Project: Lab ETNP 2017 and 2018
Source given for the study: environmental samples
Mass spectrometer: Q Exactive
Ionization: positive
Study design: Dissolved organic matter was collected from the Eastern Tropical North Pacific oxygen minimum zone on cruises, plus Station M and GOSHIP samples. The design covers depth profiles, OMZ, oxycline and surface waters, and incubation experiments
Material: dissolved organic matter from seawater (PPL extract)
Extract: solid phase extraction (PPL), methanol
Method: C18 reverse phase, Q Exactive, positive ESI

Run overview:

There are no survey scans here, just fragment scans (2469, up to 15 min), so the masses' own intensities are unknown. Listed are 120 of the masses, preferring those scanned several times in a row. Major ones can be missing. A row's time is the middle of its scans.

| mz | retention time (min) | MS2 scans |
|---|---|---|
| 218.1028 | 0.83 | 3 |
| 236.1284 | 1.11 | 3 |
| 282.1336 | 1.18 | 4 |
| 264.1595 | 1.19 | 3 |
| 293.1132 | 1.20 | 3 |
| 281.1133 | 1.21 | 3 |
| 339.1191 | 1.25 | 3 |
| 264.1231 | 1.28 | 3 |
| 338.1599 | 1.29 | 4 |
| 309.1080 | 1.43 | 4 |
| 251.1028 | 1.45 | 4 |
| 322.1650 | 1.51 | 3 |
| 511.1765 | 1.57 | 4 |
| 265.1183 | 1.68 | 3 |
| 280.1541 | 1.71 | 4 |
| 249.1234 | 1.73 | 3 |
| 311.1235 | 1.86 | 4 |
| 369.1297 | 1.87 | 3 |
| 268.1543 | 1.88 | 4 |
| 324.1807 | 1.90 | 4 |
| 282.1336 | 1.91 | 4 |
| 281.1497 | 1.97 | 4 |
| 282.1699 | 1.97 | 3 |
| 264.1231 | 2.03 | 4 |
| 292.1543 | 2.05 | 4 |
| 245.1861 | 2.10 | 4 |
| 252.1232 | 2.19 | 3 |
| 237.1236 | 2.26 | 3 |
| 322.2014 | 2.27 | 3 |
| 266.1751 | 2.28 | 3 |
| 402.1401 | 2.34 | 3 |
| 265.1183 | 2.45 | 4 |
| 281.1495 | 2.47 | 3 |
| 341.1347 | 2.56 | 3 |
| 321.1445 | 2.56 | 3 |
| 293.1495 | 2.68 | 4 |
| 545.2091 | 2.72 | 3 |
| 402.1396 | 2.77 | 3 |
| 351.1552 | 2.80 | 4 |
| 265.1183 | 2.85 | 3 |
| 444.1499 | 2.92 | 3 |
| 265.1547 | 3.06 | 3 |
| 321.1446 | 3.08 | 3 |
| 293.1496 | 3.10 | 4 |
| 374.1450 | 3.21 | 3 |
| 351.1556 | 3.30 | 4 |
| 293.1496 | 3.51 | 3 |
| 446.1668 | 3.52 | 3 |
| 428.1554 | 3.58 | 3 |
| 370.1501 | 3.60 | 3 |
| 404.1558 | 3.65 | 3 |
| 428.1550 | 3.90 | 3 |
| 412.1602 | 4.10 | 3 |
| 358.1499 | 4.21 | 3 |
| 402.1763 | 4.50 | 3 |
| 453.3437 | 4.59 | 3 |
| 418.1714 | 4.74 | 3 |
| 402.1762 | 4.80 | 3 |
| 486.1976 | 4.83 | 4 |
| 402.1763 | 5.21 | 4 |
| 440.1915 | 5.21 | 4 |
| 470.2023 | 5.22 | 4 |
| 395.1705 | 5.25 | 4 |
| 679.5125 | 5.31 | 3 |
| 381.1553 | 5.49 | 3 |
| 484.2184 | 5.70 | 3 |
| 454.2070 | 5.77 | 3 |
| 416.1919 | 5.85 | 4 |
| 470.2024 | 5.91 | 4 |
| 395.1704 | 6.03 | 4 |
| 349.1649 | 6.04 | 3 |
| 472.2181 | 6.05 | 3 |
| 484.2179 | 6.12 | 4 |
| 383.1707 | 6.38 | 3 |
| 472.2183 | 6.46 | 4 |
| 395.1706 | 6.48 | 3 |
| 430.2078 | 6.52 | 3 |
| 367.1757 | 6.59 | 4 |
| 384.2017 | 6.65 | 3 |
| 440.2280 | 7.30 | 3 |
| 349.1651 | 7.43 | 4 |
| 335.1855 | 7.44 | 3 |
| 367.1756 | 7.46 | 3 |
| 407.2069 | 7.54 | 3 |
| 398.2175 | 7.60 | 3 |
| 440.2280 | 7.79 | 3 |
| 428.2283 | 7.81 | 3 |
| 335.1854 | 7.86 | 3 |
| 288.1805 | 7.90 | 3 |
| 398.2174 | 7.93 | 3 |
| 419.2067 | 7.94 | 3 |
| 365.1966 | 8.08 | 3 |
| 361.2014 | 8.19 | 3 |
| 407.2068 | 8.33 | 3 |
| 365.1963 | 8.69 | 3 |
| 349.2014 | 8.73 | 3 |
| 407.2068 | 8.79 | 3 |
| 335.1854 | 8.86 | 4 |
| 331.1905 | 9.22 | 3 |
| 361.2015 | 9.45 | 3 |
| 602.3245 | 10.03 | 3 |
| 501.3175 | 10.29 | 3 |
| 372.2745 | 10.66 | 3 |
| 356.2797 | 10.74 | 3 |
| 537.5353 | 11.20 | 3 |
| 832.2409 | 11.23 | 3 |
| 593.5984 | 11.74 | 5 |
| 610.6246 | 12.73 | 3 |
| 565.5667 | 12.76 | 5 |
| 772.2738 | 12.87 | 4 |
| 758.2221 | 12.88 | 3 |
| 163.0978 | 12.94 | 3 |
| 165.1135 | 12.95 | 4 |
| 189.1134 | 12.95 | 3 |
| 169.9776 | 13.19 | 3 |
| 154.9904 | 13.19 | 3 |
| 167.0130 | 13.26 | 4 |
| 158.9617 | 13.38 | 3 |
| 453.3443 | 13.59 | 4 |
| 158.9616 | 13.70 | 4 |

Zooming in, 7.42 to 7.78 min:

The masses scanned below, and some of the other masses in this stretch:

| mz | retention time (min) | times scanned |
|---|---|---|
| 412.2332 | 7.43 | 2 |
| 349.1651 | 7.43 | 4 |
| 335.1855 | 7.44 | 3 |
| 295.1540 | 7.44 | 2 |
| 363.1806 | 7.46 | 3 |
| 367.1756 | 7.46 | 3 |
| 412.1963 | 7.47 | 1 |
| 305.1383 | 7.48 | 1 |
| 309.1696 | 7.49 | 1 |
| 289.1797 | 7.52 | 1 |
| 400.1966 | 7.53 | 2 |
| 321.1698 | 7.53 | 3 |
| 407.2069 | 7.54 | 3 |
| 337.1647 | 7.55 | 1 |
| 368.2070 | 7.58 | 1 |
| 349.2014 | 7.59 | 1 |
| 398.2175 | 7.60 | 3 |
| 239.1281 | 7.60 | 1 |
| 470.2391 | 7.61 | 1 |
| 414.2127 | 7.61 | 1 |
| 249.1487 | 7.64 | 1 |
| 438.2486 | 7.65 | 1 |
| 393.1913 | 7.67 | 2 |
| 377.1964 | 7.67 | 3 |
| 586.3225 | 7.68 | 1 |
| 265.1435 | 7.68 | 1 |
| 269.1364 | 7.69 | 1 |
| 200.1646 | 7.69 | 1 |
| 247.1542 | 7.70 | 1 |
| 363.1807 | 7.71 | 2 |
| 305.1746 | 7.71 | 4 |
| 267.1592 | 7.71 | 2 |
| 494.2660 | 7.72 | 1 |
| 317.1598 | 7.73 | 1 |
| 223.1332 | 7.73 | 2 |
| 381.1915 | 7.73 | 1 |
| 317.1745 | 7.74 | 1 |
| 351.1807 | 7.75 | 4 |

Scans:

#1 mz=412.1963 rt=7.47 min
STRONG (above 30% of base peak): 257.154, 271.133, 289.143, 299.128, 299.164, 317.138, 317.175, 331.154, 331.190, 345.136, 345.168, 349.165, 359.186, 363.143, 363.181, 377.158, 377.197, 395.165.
C20H30NO8+; most likely C20H26O8 as [M+NH4]+. No structure assigned. (p = 0.98).
Peak formulas, by exact mass:
- 257.154 C17H21O2+
- 271.133 C17H19O3+
- 289.143 C17H21O4+
- 299.128 C18H19O4+
- 299.164 C19H23O3+
- 317.138 C18H21O5+
- 317.175 C19H25O4+ loss of CH5NO4
- 331.154 C19H23O5+
- 349.165 C19H25O6+ loss of CH5NO2
- 363.143 C19H23O7+
- 377.158 C20H25O7+ loss of H2O + NH3

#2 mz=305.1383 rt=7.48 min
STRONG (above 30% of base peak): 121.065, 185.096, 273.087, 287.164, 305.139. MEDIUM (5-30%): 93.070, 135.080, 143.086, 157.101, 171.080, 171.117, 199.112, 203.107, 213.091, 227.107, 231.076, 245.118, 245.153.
The ion is C17H21O5+. (p = 1.00).
Peak formulas, by exact mass:
- 93.070 C7H9+
- 121.065 C8H9O+
- 135.080 C9H11O+
- 143.086 C11H11+
- 157.101 C12H13+
- 171.080 C12H11O+
- 171.117 C13H15+
- 185.096 C13H13O+
- 199.112 C14H15O+
- 203.107 C13H15O2+
- 213.091 C14H13O2+ loss of C3H8O3
- 227.107 C15H15O2+ loss of C2H6O3
- 245.118 C15H17O3+ loss of C2H4O2
- 305.139 precursor

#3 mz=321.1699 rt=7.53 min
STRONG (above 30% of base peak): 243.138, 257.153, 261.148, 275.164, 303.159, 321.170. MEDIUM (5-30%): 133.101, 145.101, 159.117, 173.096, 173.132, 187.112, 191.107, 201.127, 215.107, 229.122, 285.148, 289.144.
The ion is C18H25O5+. (p = 1.00).
Peak formulas, by exact mass:
- 133.101 C10H13+
- 145.101 C11H13+
- 159.117 C12H15+
- 173.096 C12H13O+
- 173.132 C13H17+
- 187.112 C13H15O+
- 191.107 C12H15O2+
- 201.127 C14H17O+
- 215.107 C14H15O2+
- 229.122 C15H17O2+ loss of C3H8O3
- 243.138 C16H19O2+ loss of C2H6O3
- 257.153 C17H21O2+ loss of CH2O2 + H2O
- 261.148 C16H21O3+ loss of C2H4O2
- 275.164 C17H23O3+ loss of CH2O2
- 285.148 C18H21O3+ loss of 2 H2O
- 289.144 C17H21O4+ loss of CH4O
- 303.159 C18H23O4+ loss of H2O
- 321.170 precursor

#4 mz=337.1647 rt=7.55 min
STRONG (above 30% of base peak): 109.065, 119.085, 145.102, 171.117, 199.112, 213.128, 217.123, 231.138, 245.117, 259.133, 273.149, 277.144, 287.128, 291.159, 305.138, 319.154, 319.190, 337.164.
The ion is C18H25O6+. (p = 1.00).
Peak formulas, by exact mass:
- 109.065 C7H9O+
- 119.085 C9H11+
- 145.102 C11H13+
- 171.117 C13H15+
- 199.112 C14H15O+
- 213.128 C15H17O+
- 217.123 C14H17O2+
- 231.138 C15H19O2+
- 245.117 C15H17O3+ loss of C3H8O3
- 259.133 C16H19O3+ loss of C2H6O3
- 273.149 C17H21O3+ loss of CH2O2 + H2O
- 277.144 C16H21O4+ loss of C2H4O2
- 287.128 C17H19O4+
- 291.159 C17H23O4+ loss of CH2O2
- 305.138 C17H21O5+ loss of CH4O
- 319.154 C18H23O5+ loss of H2O
- 337.164 precursor

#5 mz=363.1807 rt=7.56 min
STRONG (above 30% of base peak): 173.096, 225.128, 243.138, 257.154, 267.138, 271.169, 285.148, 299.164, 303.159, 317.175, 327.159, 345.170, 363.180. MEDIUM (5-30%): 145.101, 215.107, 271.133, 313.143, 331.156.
The ion is C20H27O6+. (p = 1.00).
Peak formulas, by exact mass:
- 145.101 C11H13+
- 173.096 C12H13O+
- 215.107 C14H15O2+
- 225.128 C16H17O+
- 243.138 C16H19O2+
- 257.154 C17H21O2+
- 267.138 C18H19O2+
- 271.133 C17H19O3+ loss of C3H8O3
- 271.169 C18H23O2+ loss of C2H4O4
- 285.148 C18H21O3+ loss of C2H6O3
- 299.164 C19H23O3+ loss of CH2O2 + H2O
- 303.159 C18H23O4+ loss of C2H4O2
- 313.143 C19H21O4+
- 317.175 C19H25O4+ loss of CH2O2
- 327.159 C20H23O4+ loss of 2 H2O
- 345.170 C20H25O5+ loss of H2O
- 363.180 precursor

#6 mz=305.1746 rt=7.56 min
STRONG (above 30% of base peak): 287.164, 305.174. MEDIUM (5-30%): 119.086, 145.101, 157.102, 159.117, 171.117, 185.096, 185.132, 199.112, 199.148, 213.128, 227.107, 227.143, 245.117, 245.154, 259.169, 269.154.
The ion is C18H25O4+. (p = 1.00).
Peak formulas, by exact mass:
- 119.086 C9H11+
- 145.101 C11H13+
- 157.102 C12H13+
- 159.117 C12H15+
- 171.117 C13H15+
- 185.096 C13H13O+
- 185.132 C14H17+
- 199.112 C14H15O+
- 199.148 C15H19+
- 213.128 C15H17O+ loss of C3H8O3
- 227.107 C15H15O2+
- 227.143 C16H19O+ loss of C2H6O3
- 245.117 C15H17O3+ loss of C3H8O
- 245.154 C16H21O2+ loss of C2H4O2
- 259.169 C17H23O2+ loss of CH2O2
- 269.154 C18H21O2+ loss of 2 H2O
- 287.164 C18H23O3+ loss of H2O
- 305.174 precursor

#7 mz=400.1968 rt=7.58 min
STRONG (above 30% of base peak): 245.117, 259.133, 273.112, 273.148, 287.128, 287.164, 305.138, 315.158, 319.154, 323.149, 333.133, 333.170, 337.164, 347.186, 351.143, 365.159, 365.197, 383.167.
C19H30NO8+; most likely C19H26O8 as [M+NH4]+. No structure assigned. (p = 0.96).
Peak formulas, by exact mass:
- 259.133 C16H19O3+
- 273.112 C16H17O4+
- 273.148 C17H21O3+
- 287.128 C17H19O4+
- 287.164 C18H23O3+
- 305.138 C17H21O5+
- 319.154 C18H23O5+
- 323.149 C17H23O6+ loss of C2H7NO2
- 333.133 C18H21O6+
- 337.164 C18H25O6+ loss of CH5NO2
- 351.143 C18H23O7+
- 365.159 C19H25O7+ loss of H2O + NH3

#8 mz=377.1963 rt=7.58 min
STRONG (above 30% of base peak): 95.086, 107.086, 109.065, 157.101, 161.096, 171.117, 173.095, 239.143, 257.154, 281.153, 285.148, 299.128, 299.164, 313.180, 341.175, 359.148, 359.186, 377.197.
The ion is C21H29O6+. (p = 1.00).
Peak formulas, by exact mass:
- 95.086 C7H11+
- 107.086 C8H11+
- 109.065 C7H9O+
- 157.101 C12H13+
- 161.096 C11H13O+
- 171.117 C13H15+
- 173.095 C12H13O+
- 239.143 C17H19O+
- 257.154 C17H21O2+
- 281.153 C19H21O2+
- 285.148 C18H21O3+ loss of C3H8O3
- 299.128 C18H19O4+
- 299.164 C19H23O3+ loss of C2H6O3
- 313.180 C20H25O3+ loss of CH2O2 + H2O
- 341.175 C21H25O4+ loss of 2 H2O
- 359.186 C21H27O5+ loss of H2O
- 377.197 precursor

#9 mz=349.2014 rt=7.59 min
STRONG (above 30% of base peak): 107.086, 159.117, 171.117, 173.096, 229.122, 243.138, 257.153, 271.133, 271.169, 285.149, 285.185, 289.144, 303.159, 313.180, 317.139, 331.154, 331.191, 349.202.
C20H29O5+; most likely C20H28O5 as [M+H]+. No structure assigned. (p = 0.86).
Peak formulas, by exact mass:
- 107.086 C8H11+
- 159.117 C12H15+
- 171.117 C13H15+
- 173.096 C12H13O+
- 229.122 C15H17O2+
- 243.138 C16H19O2+
- 257.153 C17H21O2+ loss of C3H8O3
- 271.133 C17H19O3+
- 271.169 C18H23O2+ loss of C2H6O3
- 285.149 C18H21O3+
- 285.185 C19H25O2+ loss of CH2O2 + H2O
- 289.144 C17H21O4+ loss of C3H8O
- 303.159 C18H23O4+ loss of C2H6O
- 313.180 C20H25O3+ loss of 2 H2O
- 331.191 C20H27O4+ loss of H2O
- 349.202 precursor

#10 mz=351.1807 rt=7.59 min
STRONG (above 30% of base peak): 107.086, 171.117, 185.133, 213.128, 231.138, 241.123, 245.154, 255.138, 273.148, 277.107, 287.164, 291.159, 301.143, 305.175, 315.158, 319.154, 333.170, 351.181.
The ion is C19H27O6+. (p = 1.00).
Peak formulas, by exact mass:
- 107.086 C8H11+
- 171.117 C13H15+
- 185.133 C14H17+
- 213.128 C15H17O+
- 231.138 C15H19O2+
- 241.123 C16H17O2+
- 245.154 C16H21O2+
- 255.138 C17H19O2+
- 273.148 C17H21O3+ loss of C2H6O3
- 277.107 C15H17O5+ loss of C4H10O
- 287.164 C18H23O3+ loss of CH2O2 + H2O
- 291.159 C17H23O4+ loss of C2H4O2
- 301.143 C18H21O4+
- 305.175 C18H25O4+ loss of CH2O2
- 315.158 C19H23O4+ loss of 2 H2O
- 319.154 C18H23O5+ loss of CH4O
- 333.170 C19H25O5+ loss of H2O
- 351.181 precursor

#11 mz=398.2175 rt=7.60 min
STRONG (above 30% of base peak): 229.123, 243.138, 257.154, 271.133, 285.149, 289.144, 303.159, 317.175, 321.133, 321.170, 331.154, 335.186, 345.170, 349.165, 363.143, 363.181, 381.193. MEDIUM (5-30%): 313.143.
C20H32NO7+; most likely C20H28O7 as [M+NH4]+. No structure assigned. (p = 0.95).
Peak formulas, by exact mass:
- 257.154 C17H21O2+
- 271.133 C17H19O3+
- 285.149 C18H21O3+
- 289.144 C17H21O4+
- 303.159 C18H23O4+
- 313.143 C19H21O4+
- 317.175 C19H25O4+
- 321.133 C17H21O6+
- 321.170 C18H25O5+ loss of C2H7NO2
- 331.154 C19H23O5+
- 335.186 C19H27O5+ loss of CH5NO2
- 345.170 C20H25O5+ loss of 2 H2O + NH3
- 349.165 C19H25O6+
- 363.181 C20H27O6+ loss of H2O + NH3

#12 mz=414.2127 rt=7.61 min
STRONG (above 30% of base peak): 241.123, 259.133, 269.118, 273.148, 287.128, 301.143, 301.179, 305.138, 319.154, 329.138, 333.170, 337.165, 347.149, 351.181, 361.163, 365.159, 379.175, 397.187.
C20H32NO8+; most likely C20H28O8 as [M+NH4]+. No structure assigned. (p = 0.98).
Peak formulas, by exact mass:
- 269.118 C17H17O3+
- 273.148 C17H21O3+
- 287.128 C17H19O4+
- 301.143 C18H21O4+
- 305.138 C17H21O5+
- 319.154 C18H23O5+
- 329.138 C19H21O5+
- 333.170 C19H25O5+
- 337.165 C18H25O6+ loss of C2H7NO2
- 347.149 C19H23O6+
- 351.181 C19H27O6+ loss of CH5NO2
- 361.163 C20H25O6+ loss of 2 H2O + NH3
- 365.159 C19H25O7+
- 379.175 C20H27O7+ loss of H2O + NH3
- 397.187 C20H29O8+ loss of NH3

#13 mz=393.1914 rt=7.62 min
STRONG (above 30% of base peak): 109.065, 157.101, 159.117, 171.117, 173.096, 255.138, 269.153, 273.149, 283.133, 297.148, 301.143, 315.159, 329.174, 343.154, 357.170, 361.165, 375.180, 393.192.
The ion is C21H29O7+. (p = 1.00).
Peak formulas, by exact mass:
- 109.065 C7H9O+
- 157.101 C12H13+
- 159.117 C12H15+
- 171.117 C13H15+
- 173.096 C12H13O+
- 255.138 C17H19O2+
- 269.153 C18H21O2+
- 273.149 C17H21O3+
- 283.133 C18H19O3+
- 297.148 C19H21O3+
- 301.143 C18H21O4+ loss of C3H8O3
- 315.159 C19H23O4+ loss of C2H6O3
- 329.174 C20H25O4+ loss of CH2O2 + H2O
- 343.154 C20H23O5+
- 357.170 C21H25O5+ loss of 2 H2O
- 361.165 C20H25O6+ loss of CH4O
- 375.180 C21H27O6+ loss of H2O
- 393.192 precursor

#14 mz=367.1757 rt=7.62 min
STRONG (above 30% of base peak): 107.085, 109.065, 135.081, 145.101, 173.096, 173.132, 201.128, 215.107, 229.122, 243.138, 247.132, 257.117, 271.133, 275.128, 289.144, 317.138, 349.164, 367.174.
C19H27O7+; most likely C19H26O7 as [M+H]+. No structure assigned. (p = 0.96).
Peak formulas, by exact mass:
- 107.085 C8H11+
- 109.065 C7H9O+
- 135.081 C9H11O+
- 145.101 C11H13+
- 173.096 C12H13O+
- 173.132 C13H17+
- 201.128 C14H17O+
- 215.107 C14H15O2+
- 229.122 C15H17O2+
- 243.138 C16H19O2+
- 247.132 C15H19O3+
- 257.117 C16H17O3+
- 271.133 C17H19O3+
- 275.128 C16H19O4+ loss of C3H8O3
- 289.144 C17H21O4+ loss of C2H6O3
- 317.138 C18H21O5+
- 349.164 C19H25O6+ loss of H2O
- 367.174 precursor

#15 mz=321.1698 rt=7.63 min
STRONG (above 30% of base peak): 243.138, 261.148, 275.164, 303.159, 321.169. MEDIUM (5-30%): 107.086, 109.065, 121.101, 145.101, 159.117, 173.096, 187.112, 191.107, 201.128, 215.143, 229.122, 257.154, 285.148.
The ion is C18H25O5+. (p = 1.00).
Peak formulas, by exact mass:
- 107.086 C8H11+
- 109.065 C7H9O+
- 121.101 C9H13+
- 145.101 C11H13+
- 159.117 C12H15+
- 173.096 C12H13O+
- 187.112 C13H15O+
- 191.107 C12H15O2+
- 201.128 C14H17O+
- 215.143 C15H19O+
- 229.122 C15H17O2+ loss of C3H8O3
- 243.138 C16H19O2+ loss of C2H6O3
- 257.154 C17H21O2+ loss of CH2O2 + H2O
- 261.148 C16H21O3+ loss of C2H4O2
- 275.164 C17H23O3+ loss of CH2O2
- 285.148 C18H21O3+ loss of 2 H2O
- 303.159 C18H23O4+ loss of H2O
- 321.169 precursor

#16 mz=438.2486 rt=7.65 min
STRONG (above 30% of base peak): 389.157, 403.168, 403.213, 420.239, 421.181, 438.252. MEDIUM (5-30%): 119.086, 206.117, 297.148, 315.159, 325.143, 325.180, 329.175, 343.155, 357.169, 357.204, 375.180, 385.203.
By mass alone: 119.086 C9H11+.

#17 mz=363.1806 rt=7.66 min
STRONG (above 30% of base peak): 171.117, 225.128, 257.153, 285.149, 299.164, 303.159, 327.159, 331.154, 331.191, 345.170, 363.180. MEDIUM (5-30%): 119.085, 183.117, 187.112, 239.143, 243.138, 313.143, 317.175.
The ion is C20H27O6+. (p = 1.00).
Peak formulas, by exact mass:
- 119.085 C9H11+
- 171.117 C13H15+
- 183.117 C14H15+
- 187.112 C13H15O+
- 225.128 C16H17O+
- 239.143 C17H19O+
- 243.138 C16H19O2+
- 257.153 C17H21O2+
- 285.149 C18H21O3+ loss of C2H6O3
- 299.164 C19H23O3+ loss of CH2O2 + H2O
- 303.159 C18H23O4+ loss of C2H4O2
- 313.143 C19H21O4+
- 317.175 C19H25O4+ loss of CH2O2
- 327.159 C20H23O4+ loss of 2 H2O
- 331.154 C19H23O5+ loss of CH4O
- 345.170 C20H25O5+ loss of H2O
- 363.180 precursor

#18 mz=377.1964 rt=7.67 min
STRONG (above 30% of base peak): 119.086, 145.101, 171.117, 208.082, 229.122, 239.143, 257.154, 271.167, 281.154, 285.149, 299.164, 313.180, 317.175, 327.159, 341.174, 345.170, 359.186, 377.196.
The ion is C21H29O6+. (p = 1.00).
Peak formulas, by exact mass:
- 119.086 C9H11+
- 145.101 C11H13+
- 171.117 C13H15+
- 229.122 C15H17O2+
- 239.143 C17H19O+
- 257.154 C17H21O2+
- 281.154 C19H21O2+
- 285.149 C18H21O3+ loss of C3H8O3
- 299.164 C19H23O3+ loss of C2H6O3
- 313.180 C20H25O3+ loss of CH2O2 + H2O
- 317.175 C19H25O4+ loss of C2H4O2
- 327.159 C20H23O4+
- 341.174 C21H25O4+ loss of 2 H2O
- 345.170 C20H25O5+ loss of CH4O
- 359.186 C21H27O5+ loss of H2O
- 377.196 precursor

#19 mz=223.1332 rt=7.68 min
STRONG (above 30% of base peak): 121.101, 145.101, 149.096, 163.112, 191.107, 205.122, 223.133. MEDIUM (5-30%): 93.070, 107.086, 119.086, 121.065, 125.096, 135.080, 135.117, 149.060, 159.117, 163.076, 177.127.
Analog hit: Eremofortin B | CC(C)=C1CC2(C)C(=CC1=O)C1OC1C(O)C2C | [M+H]+ | delta -26.0157 | -C2H2. That gives C13H18O3 ([M+H]+). The link is tentative.
Peak formulas, by exact mass:
- 93.070 C7H9+
- 107.086 C8H11+
- 119.086 C9H11+
- 121.065 C8H9O+
- 121.101 C9H13+
- 125.096 C8H13O+ loss of C5H6O2
- 135.080 C9H11O+ loss of C4H8O2
- 135.117 C10H15+ loss of C3H4O3
- 145.101 C11H13+ loss of C2H6O3
- 149.096 C10H13O+ loss of C3H6O2
- 159.117 C12H15+ loss of CH2O2 + H2O
- 163.076 C10H11O2+ loss of C3H8O
- 163.112 C11H15O+ loss of C2H4O2
- 177.127 C12H17O+ loss of CH2O2
- 191.107 C12H15O2+ loss of CH4O
- 205.122 C13H17O2+ loss of H2O
- 223.133 precursor

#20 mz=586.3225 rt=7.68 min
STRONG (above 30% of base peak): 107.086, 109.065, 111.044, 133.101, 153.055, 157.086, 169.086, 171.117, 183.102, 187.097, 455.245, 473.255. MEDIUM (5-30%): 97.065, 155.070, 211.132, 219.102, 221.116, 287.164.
C29H48NO11+; most likely C29H44O11 as [M+NH4]+. No structure assigned. (p = 0.95).
Peak formulas, by exact mass:
- 97.065 C6H9O+
- 107.086 C8H11+
- 109.065 C7H9O+
- 111.044 C6H7O2+
- 133.101 C10H13+
- 153.055 C8H9O3+
- 155.070 C8H11O3+
- 157.086 C8H13O3+
- 169.086 C9H13O3+
- 171.117 C13H15+
- 183.102 C10H15O3+
- 187.097 C9H15O4+
- 211.132 C12H19O3+
- 219.102 C13H15O3+
- 287.164 C18H23O3+
- 473.255 C27H37O7+

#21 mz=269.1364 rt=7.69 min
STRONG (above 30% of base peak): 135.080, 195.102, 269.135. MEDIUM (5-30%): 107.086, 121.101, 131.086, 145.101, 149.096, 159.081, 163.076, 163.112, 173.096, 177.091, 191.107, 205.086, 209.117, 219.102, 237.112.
Tentatively dimethyl 2-hydroxydecanedioate, COC(=O)CCCCCCCC(O)C(=O)OC or a related isomer (C12H22O5, [M+Na]+). Another ion of the same compound would help confirm this. (p = 0.51).
Peak formulas, by exact mass:
- 107.086 C8H11+
- 121.101 C9H13+
- 131.086 C10H11+
- 135.080 C9H11O+
- 145.101 C11H13+
- 149.096 C10H13O+
- 159.081 C11H11O+
- 163.076 C10H11O2+
- 163.112 C11H15O+
- 173.096 C12H13O+
- 177.091 C11H13O2+
- 191.107 C12H15O2+
- 195.102 C11H15O3+
- 209.117 C12H17O3+
- 269.135 precursor

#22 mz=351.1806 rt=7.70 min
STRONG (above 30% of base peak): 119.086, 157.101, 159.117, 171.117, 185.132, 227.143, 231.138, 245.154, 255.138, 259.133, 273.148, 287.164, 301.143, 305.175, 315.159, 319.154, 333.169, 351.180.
C19H27O6+; most likely C19H26O6 as [M+H]+. No structure assigned. (p = 0.89).
Peak formulas, by exact mass:
- 119.086 C9H11+
- 157.101 C12H13+
- 159.117 C12H15+
- 171.117 C13H15+
- 185.132 C14H17+
- 227.143 C16H19O+
- 231.138 C15H19O2+
- 245.154 C16H21O2+
- 255.138 C17H19O2+
- 259.133 C16H19O3+ loss of C3H8O3
- 273.148 C17H21O3+ loss of C2H6O3
- 287.164 C18H23O3+ loss of CH2O2 + H2O
- 301.143 C18H21O4+
- 305.175 C18H25O4+ loss of CH2O2
- 315.159 C19H23O4+ loss of 2 H2O
- 319.154 C18H23O5+ loss of CH4O
- 333.169 C19H25O5+ loss of H2O
- 351.180 precursor

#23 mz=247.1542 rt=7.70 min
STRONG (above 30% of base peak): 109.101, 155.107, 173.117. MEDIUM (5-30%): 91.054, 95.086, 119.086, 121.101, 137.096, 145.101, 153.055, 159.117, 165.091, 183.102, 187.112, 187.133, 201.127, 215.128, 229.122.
Elutes with scan 21, and the two masses fit one molecule, C12H22O5, as [M+Na]+ there and [M+H]+ here. Tentatively dimethyl 2-hydroxydecanedioate, COC(=O)CCCCCCCC(O)C(=O)OC or a related isomer (C12H22O5, [M+H]+). (p = 0.51).
Peak formulas, by exact mass:
- 91.054 C7H7+
- 95.086 C7H11+
- 109.101 C8H13+
- 119.086 C9H11+
- 121.101 C9H13+
- 137.096 C9H13O+
- 145.101 C11H13+
- 155.107 C9H15O2+ loss of C3H8O3
- 165.091 C10H13O2+
- 173.117 C9H17O3+ loss of C3H6O2
- 183.102 C10H15O3+
- 187.133 C10H19O3+ loss of C2H4O2
- 215.128 C11H19O4+ loss of CH4O
Candidates for C12H22O5 [M+H]+, with the chance of each:
- 35% dimethyl 2-hydroxydecanedioate, COC(=O)CCCCCCCC(O)C(=O)OC
- 65% not listed

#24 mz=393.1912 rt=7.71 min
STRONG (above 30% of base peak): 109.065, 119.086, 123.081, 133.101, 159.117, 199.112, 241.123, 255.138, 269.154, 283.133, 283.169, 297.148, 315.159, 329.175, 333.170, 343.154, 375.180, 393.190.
C21H29O7+; most likely C21H28O7 as [M+H]+. No structure assigned. (p = 0.75).
Peak formulas, by exact mass:
- 109.065 C7H9O+
- 119.086 C9H11+
- 123.081 C8H11O+
- 133.101 C10H13+
- 159.117 C12H15+
- 199.112 C14H15O+
- 241.123 C16H17O2+
- 255.138 C17H19O2+
- 269.154 C18H21O2+
- 283.133 C18H19O3+
- 283.169 C19H23O2+
- 297.148 C19H21O3+
- 315.159 C19H23O4+ loss of C2H6O3
- 329.175 C20H25O4+ loss of CH2O2 + H2O
- 333.170 C19H25O5+ loss of C2H4O2
- 343.154 C20H23O5+
- 375.180 C21H27O6+ loss of H2O
- 393.190 precursor

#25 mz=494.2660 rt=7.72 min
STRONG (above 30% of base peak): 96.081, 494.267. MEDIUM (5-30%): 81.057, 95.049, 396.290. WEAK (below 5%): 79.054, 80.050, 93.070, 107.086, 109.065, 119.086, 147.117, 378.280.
Losses from the precursor: H3PO4 to 396.290. Ranked ion formulas (unconfirmed): C26H41NO6P+ 0.76. Top candidate: [M+H]+ of C26H40NO6P. Under C26H41NO6P+: fragment formulas: 396.290 C26H38NO2+, 96.081 C6H10N+, 95.049 C6H7O+.

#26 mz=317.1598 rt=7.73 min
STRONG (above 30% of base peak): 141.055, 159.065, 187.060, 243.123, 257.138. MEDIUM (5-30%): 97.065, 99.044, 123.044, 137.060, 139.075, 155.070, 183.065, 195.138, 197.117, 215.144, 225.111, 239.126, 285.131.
C15H25O7+; most likely C15H24O7 as [M+H]+. No structure assigned. (p = 0.90).
Peak formulas, by exact mass:
- 97.065 C6H9O+
- 99.044 C5H7O2+
- 123.044 C7H7O2+
- 137.060 C8H9O2+
- 139.075 C8H11O2+
- 141.055 C7H9O3+
- 155.070 C8H11O3+
- 159.065 C7H11O4+
- 183.065 C9H11O4+
- 187.060 C8H11O5+
- 195.138 C12H19O2+
- 197.117 C11H17O3+
- 243.123 C12H19O5+ loss of C3H6O2
- 257.138 C13H21O5+ loss of C2H4O2

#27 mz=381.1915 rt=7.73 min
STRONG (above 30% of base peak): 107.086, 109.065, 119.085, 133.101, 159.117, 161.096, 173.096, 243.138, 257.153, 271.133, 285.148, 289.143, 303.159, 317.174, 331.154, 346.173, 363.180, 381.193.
The ion is C20H29O7+. (p = 1.00).
Peak formulas, by exact mass:
- 107.086 C8H11+
- 109.065 C7H9O+
- 119.085 C9H11+
- 133.101 C10H13+
- 159.117 C12H15+
- 161.096 C11H13O+
- 173.096 C12H13O+
- 243.138 C16H19O2+
- 257.153 C17H21O2+
- 271.133 C17H19O3+
- 285.148 C18H21O3+
- 289.143 C17H21O4+ loss of C3H8O3
- 303.159 C18H23O4+ loss of C2H6O3
- 317.174 C19H25O4+ loss of CH2O2 + H2O
- 331.154 C19H23O5+
- 363.180 C20H27O6+ loss of H2O
- 381.193 precursor

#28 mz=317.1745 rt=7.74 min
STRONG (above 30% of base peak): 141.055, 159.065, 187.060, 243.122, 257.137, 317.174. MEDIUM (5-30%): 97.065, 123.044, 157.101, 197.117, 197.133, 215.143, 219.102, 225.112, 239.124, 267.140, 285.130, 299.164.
The ion is C19H25O4+.

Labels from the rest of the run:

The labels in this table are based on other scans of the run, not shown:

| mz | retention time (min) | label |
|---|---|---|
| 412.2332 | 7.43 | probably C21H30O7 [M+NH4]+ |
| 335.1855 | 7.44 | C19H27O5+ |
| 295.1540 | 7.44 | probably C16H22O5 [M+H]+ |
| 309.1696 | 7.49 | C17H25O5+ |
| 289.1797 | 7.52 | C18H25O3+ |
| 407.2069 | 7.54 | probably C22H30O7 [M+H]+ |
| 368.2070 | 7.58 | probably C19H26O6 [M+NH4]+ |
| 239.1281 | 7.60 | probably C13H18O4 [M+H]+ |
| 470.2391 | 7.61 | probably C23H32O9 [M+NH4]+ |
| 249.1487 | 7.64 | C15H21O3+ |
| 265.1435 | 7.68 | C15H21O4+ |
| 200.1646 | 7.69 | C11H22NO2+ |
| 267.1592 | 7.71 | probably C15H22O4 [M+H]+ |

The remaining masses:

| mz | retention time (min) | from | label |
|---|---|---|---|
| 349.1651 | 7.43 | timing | probably [M+H-H2O]+ of the molecule that gives 367.1756 (C19H26O7) |
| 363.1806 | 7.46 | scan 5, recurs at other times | C20H27O6+ (perhaps background, or a peak's tail) |
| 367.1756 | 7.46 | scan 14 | probably C19H26O7 [M+H]+ |
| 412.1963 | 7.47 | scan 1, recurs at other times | probably C20H26O8 [M+NH4]+ (perhaps background, or a peak's tail) |
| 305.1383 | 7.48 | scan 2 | C17H21O5+ |
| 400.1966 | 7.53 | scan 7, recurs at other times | probably C19H26O8 [M+NH4]+ (perhaps background, or a peak's tail) |
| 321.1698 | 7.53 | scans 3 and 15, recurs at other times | C18H25O5+ (perhaps background, or a peak's tail) |
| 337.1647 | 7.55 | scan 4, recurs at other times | C18H25O6+ (perhaps background, or a peak's tail) |
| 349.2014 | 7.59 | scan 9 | probably C20H28O5 [M+H]+ |
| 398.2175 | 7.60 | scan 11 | probably C20H28O7 [M+NH4]+ |
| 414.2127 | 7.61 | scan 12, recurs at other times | probably C20H28O8 [M+NH4]+ (perhaps background, or a peak's tail) |
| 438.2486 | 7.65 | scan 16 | unknown |
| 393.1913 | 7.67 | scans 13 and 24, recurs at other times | probably C21H28O7 [M+H]+ (perhaps background, or a peak's tail) |
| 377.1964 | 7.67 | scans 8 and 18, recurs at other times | C21H29O6+ (perhaps background, or a peak's tail) |
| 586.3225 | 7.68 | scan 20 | probably C29H44O11 [M+NH4]+ |
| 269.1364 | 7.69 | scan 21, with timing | probably [M+Na]+ of the molecule that gives 247.1542 (tentatively dimethyl 2-hydroxydecanedioate or an isomer) |
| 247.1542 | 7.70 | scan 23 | tentatively dimethyl 2-hydroxydecanedioate or an isomer, C12H22O5 [M+H]+ |
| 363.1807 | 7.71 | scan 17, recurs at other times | C20H27O6+ (perhaps background, or a peak's tail) |
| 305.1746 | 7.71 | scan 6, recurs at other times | C18H25O4+ (perhaps background, or a peak's tail) |
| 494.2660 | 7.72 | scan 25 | unknown |
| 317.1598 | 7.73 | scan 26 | probably C15H24O7 [M+H]+ |
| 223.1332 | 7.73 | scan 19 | probably C13H18O3 [M+H]+ |
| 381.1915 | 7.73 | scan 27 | C20H29O7+ |
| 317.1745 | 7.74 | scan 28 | probably C19H25O4+ |
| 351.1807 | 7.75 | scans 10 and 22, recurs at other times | probably C19H26O6 [M+H]+ (perhaps background, or a peak's tail) |

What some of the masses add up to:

- At 7.46 min, 2 masses probably come from one molecule, C19H26O7: 367.1756 [M+H]+ and 349.1651 [M+H-H2O]+.
- At 7.70 min, 2 masses probably come from one molecule, tentatively dimethyl 2-hydroxydecanedioate or an isomer (C12H22O5): 247.1542 [M+H]+ and 269.1364 [M+Na]+.